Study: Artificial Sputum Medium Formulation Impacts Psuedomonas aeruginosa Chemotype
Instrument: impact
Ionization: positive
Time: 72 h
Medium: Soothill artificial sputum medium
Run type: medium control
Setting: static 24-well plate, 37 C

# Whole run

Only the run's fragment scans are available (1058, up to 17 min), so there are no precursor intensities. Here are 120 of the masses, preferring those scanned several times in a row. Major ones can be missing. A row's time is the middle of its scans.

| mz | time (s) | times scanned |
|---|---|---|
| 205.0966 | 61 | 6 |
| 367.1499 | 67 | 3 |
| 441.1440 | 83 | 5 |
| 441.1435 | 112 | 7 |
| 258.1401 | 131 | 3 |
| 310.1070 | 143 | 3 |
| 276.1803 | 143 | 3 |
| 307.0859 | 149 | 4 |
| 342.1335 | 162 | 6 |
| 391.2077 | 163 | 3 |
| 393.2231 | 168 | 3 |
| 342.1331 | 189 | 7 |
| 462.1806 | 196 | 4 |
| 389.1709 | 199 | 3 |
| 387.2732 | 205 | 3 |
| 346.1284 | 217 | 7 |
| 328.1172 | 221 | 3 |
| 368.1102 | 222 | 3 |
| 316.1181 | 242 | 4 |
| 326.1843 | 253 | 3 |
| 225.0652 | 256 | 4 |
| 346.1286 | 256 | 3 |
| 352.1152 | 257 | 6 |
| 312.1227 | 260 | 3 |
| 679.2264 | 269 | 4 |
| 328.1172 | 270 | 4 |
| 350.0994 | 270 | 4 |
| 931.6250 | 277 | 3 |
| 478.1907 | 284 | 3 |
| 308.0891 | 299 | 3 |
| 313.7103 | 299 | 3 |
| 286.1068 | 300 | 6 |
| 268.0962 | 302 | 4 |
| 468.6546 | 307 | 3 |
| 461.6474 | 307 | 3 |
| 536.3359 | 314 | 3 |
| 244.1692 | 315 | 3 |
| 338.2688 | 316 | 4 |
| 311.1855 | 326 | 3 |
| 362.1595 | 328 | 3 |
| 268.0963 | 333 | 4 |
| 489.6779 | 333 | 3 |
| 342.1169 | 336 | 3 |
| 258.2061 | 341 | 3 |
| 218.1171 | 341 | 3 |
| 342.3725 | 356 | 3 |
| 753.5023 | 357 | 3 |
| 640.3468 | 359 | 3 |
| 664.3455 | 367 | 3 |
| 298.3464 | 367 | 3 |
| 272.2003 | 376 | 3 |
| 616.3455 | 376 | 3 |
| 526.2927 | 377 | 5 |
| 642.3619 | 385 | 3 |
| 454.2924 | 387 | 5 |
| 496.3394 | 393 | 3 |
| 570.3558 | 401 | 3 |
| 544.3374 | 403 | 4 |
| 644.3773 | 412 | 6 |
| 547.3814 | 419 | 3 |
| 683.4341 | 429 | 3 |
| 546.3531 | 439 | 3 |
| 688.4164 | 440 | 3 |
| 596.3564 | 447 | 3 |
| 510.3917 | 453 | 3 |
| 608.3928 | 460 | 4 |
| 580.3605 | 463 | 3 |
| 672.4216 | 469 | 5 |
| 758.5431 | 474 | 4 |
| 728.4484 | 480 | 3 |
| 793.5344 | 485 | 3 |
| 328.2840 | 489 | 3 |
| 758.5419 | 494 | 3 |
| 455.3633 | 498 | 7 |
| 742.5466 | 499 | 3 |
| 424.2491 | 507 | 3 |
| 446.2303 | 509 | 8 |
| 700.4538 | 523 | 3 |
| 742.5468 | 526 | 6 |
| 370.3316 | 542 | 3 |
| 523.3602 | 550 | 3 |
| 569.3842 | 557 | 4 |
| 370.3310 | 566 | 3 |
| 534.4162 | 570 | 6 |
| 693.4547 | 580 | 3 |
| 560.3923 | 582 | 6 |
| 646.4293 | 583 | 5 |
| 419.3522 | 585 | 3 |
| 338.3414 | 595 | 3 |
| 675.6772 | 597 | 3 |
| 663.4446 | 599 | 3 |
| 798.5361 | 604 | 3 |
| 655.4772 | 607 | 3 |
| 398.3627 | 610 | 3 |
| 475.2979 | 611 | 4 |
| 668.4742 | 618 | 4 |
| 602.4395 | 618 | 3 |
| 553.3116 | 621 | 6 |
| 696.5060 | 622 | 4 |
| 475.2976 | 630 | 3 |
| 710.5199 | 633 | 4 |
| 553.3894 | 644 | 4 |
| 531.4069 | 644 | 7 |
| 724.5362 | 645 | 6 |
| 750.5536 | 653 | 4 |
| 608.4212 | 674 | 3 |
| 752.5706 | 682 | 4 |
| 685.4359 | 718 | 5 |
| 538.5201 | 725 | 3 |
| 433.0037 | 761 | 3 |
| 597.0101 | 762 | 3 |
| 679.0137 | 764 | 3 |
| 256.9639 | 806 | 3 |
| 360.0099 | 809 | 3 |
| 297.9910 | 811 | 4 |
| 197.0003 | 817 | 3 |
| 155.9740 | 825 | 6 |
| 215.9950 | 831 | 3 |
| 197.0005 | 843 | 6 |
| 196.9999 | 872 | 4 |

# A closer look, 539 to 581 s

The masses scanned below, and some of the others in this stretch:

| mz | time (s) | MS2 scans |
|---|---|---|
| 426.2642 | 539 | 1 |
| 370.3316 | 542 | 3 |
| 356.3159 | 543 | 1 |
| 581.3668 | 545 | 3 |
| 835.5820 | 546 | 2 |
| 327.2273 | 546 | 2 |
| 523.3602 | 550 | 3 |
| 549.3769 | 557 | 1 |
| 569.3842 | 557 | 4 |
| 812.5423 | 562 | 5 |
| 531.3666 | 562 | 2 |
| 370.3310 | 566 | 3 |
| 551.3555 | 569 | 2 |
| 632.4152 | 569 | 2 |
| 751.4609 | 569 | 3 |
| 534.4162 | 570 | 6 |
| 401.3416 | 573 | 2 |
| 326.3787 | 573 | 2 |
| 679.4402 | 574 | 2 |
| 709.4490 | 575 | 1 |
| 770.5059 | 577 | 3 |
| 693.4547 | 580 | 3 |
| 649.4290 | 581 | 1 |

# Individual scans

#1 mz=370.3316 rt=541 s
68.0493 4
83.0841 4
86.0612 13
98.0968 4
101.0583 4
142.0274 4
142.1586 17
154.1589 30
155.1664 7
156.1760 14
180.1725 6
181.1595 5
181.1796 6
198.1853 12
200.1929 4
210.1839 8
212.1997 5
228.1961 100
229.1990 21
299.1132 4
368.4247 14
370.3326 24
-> The ion is C22H44NO3+. A better scan would help confirm this. Estimated probability 0.93.
Assigned peaks:
  370.3326 = precursor
  228.1961 = C13H26NO2+
  198.1853 = C12H24NO+
  181.1595 = C12H21O+
  154.1589 = C10H20N+
  142.1586 = C9H20N+
  68.0493 = C4H6N+

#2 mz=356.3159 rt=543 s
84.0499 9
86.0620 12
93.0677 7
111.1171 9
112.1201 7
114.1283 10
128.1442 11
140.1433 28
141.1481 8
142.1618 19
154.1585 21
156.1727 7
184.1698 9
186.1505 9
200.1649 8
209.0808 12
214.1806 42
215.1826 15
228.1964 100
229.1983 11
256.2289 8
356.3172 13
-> The ion is C21H42NO3+. Estimated probability 0.95.
Assigned peaks:
  356.3172 = precursor
  228.1964 = C13H26NO2+
  214.1806 = C12H24NO2+
  200.1649 = C11H22NO2+
  184.1698 = C11H22NO+
  154.1585 = C10H20N+
  140.1433 = C9H18N+
  128.1442 = C8H18N+
  114.1283 = C7H16N+
  111.1171 = C8H15+

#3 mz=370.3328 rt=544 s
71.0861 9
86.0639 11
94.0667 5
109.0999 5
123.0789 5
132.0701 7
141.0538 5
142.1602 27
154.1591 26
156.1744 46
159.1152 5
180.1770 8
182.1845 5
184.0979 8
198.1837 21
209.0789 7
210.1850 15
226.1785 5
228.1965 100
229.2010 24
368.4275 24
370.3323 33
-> Ion formula probably C22H44NO3+. A better scan would help confirm this. Estimated probability 0.65.
Assigned peaks:
  370.3323 = precursor
  228.1965 = C13H26NO2+
  210.1850 = C13H24NO+
  156.1744 = C10H22N+
  154.1591 = C10H20N+
  141.0538 = C7H9O3+
  71.0861 = C5H11+

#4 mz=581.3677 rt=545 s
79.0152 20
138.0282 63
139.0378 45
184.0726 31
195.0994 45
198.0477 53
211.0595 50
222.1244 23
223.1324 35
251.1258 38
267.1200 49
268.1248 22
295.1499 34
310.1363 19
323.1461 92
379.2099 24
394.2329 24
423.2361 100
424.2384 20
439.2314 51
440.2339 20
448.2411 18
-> No confident formula. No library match.

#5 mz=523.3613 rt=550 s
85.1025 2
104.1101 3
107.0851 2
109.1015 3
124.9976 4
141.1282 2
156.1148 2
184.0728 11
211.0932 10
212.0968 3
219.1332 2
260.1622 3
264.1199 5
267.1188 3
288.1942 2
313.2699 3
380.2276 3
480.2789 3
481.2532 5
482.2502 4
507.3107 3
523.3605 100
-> Low-mass fragments fit 141.1282 C9H17O+, 109.1015 C8H13+, 107.0851 C8H11+. No confident formula. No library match.

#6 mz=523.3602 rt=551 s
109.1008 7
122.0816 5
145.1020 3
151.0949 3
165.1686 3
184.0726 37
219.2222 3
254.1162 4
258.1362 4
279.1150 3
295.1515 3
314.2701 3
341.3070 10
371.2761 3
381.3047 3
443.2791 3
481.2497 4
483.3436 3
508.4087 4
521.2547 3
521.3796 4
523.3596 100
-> Low-mass fragments fit 145.1020 C11H13+, 122.0816 C4H12NO3+, 109.1008 C8H13+. No confident formula. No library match.

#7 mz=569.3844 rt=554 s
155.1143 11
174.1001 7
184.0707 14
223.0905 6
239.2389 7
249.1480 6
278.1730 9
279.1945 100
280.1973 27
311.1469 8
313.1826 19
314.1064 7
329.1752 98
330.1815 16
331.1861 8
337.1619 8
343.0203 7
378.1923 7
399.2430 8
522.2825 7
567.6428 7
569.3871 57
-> No confident formula. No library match.

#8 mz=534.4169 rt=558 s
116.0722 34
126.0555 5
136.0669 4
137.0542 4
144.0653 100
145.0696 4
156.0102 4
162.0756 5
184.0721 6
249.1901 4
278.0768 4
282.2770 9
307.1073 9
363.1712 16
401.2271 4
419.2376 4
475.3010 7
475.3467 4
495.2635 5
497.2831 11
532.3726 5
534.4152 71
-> Ion formula probably C32H56NO5+. A better scan would help confirm this. Estimated probability 0.78.
Assigned peaks:
  534.4152 = precursor
  162.0756 = C6H12NO4+
  144.0653 = C6H10NO3+
  126.0555 = C6H8NO2+

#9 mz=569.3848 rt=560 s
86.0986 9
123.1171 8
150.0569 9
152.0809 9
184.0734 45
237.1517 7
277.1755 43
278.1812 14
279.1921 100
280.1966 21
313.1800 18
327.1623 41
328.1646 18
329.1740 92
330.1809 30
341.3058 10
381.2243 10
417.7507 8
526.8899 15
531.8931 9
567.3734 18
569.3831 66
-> Low-mass fragments fit 123.1171 C9H15+. No confident formula. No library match.

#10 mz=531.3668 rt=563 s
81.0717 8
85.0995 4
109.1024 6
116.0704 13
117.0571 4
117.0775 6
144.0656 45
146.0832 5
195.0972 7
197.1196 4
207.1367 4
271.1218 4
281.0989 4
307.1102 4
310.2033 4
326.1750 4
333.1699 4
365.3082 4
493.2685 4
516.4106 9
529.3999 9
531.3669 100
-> Ion formula probably C30H52NaO6+. A better scan would help confirm this.

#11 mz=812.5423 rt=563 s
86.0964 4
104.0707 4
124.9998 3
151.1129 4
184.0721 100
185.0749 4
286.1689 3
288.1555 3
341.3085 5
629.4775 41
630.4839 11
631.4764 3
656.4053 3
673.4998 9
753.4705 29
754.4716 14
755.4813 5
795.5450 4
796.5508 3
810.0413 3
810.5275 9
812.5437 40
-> Ion formula probably C42H80NNaO10P+. Estimated probability 0.62.
Assigned peaks:
  812.5437 = precursor
  755.4813 = C39H73NaO10P+
  753.4705 = C39H71NaO10P+
  104.0707 = C4H10NO2+
  86.0964 = C5H12N+

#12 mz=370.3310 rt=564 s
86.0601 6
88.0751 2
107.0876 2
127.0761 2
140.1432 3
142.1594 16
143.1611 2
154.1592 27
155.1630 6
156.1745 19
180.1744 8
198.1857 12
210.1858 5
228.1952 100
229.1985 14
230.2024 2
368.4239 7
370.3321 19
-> Likely formula C22H43NO3 ([M+H]+, ion C22H44NO3+). Estimated probability 0.80.
Assigned peaks:
  370.3321 = precursor
  228.1952 = C13H26NO2+
  210.1858 = C13H24NO+
  198.1857 = C12H24NO+
  180.1744 = C12H22N+
  156.1745 = C10H22N+
  154.1592 = C10H20N+
  142.1594 = C9H20N+
  86.0601 = C4H8NO+

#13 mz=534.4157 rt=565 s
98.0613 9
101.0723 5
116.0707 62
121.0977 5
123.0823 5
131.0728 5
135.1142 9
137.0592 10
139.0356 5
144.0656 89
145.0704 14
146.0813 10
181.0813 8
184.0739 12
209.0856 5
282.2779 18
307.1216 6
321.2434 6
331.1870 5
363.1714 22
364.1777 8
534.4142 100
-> Ion formula probably C32H56NO5+. Estimated probability 0.52.
Assigned peaks:
  534.4142 = precursor
  321.2434 = C20H33O3+
  282.2779 = C18H36NO+
  146.0813 = C6H12NO3+
  144.0656 = C6H10NO3+
  137.0592 = C8H9O2+
  116.0707 = C5H10NO2+

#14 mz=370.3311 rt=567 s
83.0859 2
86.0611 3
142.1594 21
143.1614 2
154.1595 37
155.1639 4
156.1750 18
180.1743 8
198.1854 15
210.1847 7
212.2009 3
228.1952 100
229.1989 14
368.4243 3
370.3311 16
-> The ion is C22H44NO3+. Estimated probability 0.99.
Assigned peaks:
  370.3311 = precursor
  228.1952 = C13H26NO2+
  210.1847 = C13H24NO+
  198.1854 = C12H24NO+
  180.1743 = C12H22N+
  156.1750 = C10H22N+
  154.1595 = C10H20N+
  142.1594 = C9H20N+

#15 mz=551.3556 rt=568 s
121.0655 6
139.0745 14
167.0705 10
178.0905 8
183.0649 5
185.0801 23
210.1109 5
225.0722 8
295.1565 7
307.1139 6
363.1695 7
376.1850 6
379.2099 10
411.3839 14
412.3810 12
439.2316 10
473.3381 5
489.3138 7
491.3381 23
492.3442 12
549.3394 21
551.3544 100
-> Ion formula probably C31H51O8+. A better scan would help confirm this.

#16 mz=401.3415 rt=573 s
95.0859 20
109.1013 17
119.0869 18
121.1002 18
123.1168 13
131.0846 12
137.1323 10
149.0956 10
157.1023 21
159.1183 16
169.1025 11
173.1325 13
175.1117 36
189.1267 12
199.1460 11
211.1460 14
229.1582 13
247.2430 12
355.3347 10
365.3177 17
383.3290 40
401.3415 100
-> The ion is C27H45O2+. Estimated probability 1.00. Class: Steroids and steroid derivatives.
Assigned peaks:
  401.3415 = precursor
  383.3290 = C27H43O+
  355.3347 = C26H43+
  247.2430 = C18H31+
  229.1582 = C16H21O+
  189.1267 = C13H17O+
  175.1117 = C12H15O+
  173.1325 = C13H17+
  149.0956 = C10H13O+
  137.1323 = C10H17+
  131.0846 = C10H11+
  123.1168 = C9H15+
  121.1002 = C9H13+
  109.1013 = C8H13+
  95.0859 = C7H11+
Structure candidates for C27H44O2 [M+H]+, most likely first:
  alfacalcidol, C=C1C(=CC=C2CCCC3(C)C2CCC3C(C)CCCC(C)C)CC(O)CC1O 27%
  7-Oxocholesterol, CC(C)CCCC(C)C1CCC2C3C(=O)C=C4CC(O)CCC4(C)C3CCC12C 15%
  CC(C)CCCC(C)C1CCC2C3CCC45OC4C(=O)CCC5(C)C3CCC12C 5%
  not listed 53%

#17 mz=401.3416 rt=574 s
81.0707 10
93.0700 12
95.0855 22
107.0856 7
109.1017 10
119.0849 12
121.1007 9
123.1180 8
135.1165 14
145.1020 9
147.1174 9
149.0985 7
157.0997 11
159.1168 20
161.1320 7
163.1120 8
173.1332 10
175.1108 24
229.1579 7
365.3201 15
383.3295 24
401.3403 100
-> Likely formula C27H44O2 ([M+H]+, ion C27H45O2+). Estimated probability 0.91. Class: Steroids and steroid derivatives.
Assigned peaks:
  401.3403 = precursor
  383.3295 = C27H43O+
  365.3201 = C27H41+
  229.1579 = C16H21O+
  173.1332 = C13H17+
  163.1120 = C11H15O+
  161.1320 = C12H17+
  159.1168 = C12H15+
  147.1174 = C11H15+
  145.1020 = C11H13+
  135.1165 = C10H15+
  121.1007 = C9H13+
  119.0849 = C9H11+
  109.1017 = C8H13+
  107.0856 = C8H11+
  95.0855 = C7H11+
  93.0700 = C7H9+
  81.0707 = C6H9+

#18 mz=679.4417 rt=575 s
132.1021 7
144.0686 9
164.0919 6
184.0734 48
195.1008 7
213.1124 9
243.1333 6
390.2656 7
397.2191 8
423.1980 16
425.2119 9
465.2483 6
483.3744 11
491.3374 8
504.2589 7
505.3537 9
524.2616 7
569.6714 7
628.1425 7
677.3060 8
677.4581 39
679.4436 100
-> Low-mass fragments fit 132.1021 C6H14NO2+. No confident formula. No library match.

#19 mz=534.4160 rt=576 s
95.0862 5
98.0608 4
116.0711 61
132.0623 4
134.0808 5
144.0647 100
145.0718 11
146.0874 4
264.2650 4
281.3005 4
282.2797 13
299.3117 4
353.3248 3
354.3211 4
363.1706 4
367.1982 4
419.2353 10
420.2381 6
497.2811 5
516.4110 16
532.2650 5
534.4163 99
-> Ion formula probably C32H56NO5+. Estimated probability 0.67.
Assigned peaks:
  534.4163 = precursor
  282.2797 = C18H36NO+
  144.0647 = C6H10NO3+
  134.0808 = C5H12NO3+
  116.0711 = C5H10NO2+
  98.0608 = C5H8NO+
  95.0862 = C7H11+

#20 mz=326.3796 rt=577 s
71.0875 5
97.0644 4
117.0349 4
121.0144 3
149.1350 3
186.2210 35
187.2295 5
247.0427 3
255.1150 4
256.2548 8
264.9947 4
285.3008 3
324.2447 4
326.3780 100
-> [M]+ of C22H48N; probably Didecyl-dimethylammonium, CCCCCCCCCC[N+](C)(C)CCCCCCCCCC or a near isomer. Estimated probability 0.89. Class: Organonitrogen compounds. A better scan would help confirm this.
Assigned peaks:
  326.3780 = precursor
  186.2210 = C12H28N+

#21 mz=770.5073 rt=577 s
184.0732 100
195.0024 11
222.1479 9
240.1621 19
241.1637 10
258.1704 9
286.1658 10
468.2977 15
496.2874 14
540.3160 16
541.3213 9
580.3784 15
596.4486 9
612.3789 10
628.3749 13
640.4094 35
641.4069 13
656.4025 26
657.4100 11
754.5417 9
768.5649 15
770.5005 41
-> No confident formula. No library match.

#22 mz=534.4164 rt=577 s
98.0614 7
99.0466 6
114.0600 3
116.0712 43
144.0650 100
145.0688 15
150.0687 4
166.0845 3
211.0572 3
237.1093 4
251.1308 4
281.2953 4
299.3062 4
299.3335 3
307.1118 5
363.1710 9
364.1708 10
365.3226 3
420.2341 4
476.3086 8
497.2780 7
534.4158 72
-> Ion formula probably C32H56NO5+. A better scan would help confirm this. Estimated probability 0.74.
Assigned peaks:
  534.4158 = precursor
  144.0650 = C6H10NO3+
  116.0712 = C5H10NO2+

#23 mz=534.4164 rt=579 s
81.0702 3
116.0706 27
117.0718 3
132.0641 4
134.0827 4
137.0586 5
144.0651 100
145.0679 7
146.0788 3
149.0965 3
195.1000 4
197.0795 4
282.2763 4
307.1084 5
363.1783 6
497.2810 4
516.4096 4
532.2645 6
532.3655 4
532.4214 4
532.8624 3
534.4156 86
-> Ion formula probably C32H56NO5+. A better scan would help confirm this. Estimated probability 0.74.
Assigned peaks:
  534.4156 = precursor
  144.0651 = C6H10NO3+
  116.0706 = C5H10NO2+

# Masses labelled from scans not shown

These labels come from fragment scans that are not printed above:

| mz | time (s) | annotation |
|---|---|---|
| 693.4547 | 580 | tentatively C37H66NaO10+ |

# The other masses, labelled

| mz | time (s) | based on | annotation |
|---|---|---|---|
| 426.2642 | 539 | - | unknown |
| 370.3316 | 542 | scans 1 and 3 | probably C22H44NO3+ |
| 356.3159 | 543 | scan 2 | C21H42NO3+ |
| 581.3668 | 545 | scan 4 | unknown |
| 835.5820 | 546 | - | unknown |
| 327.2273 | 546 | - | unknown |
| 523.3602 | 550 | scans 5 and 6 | unknown |
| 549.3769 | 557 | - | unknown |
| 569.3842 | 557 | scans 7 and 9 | unknown |
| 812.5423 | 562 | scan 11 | tentatively C42H80NNaO10P+ |
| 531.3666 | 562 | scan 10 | tentatively C30H52NaO6+ |
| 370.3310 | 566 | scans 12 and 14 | probably C22H43NO3 [M+H]+ |
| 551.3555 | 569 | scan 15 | tentatively C31H51O8+ |
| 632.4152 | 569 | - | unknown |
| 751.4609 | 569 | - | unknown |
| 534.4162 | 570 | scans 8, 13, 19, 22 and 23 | tentatively C32H56NO5+ |
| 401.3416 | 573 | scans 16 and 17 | probably C27H44O2 [M+H]+ |
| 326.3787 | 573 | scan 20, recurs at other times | likely Didecyl-dimethylammonium or an isomer, C22H48N [M]+, usually a lab contaminant (perhaps background, or a peak's tail) |
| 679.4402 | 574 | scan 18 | unknown |
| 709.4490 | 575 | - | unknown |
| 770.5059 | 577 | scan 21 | unknown |
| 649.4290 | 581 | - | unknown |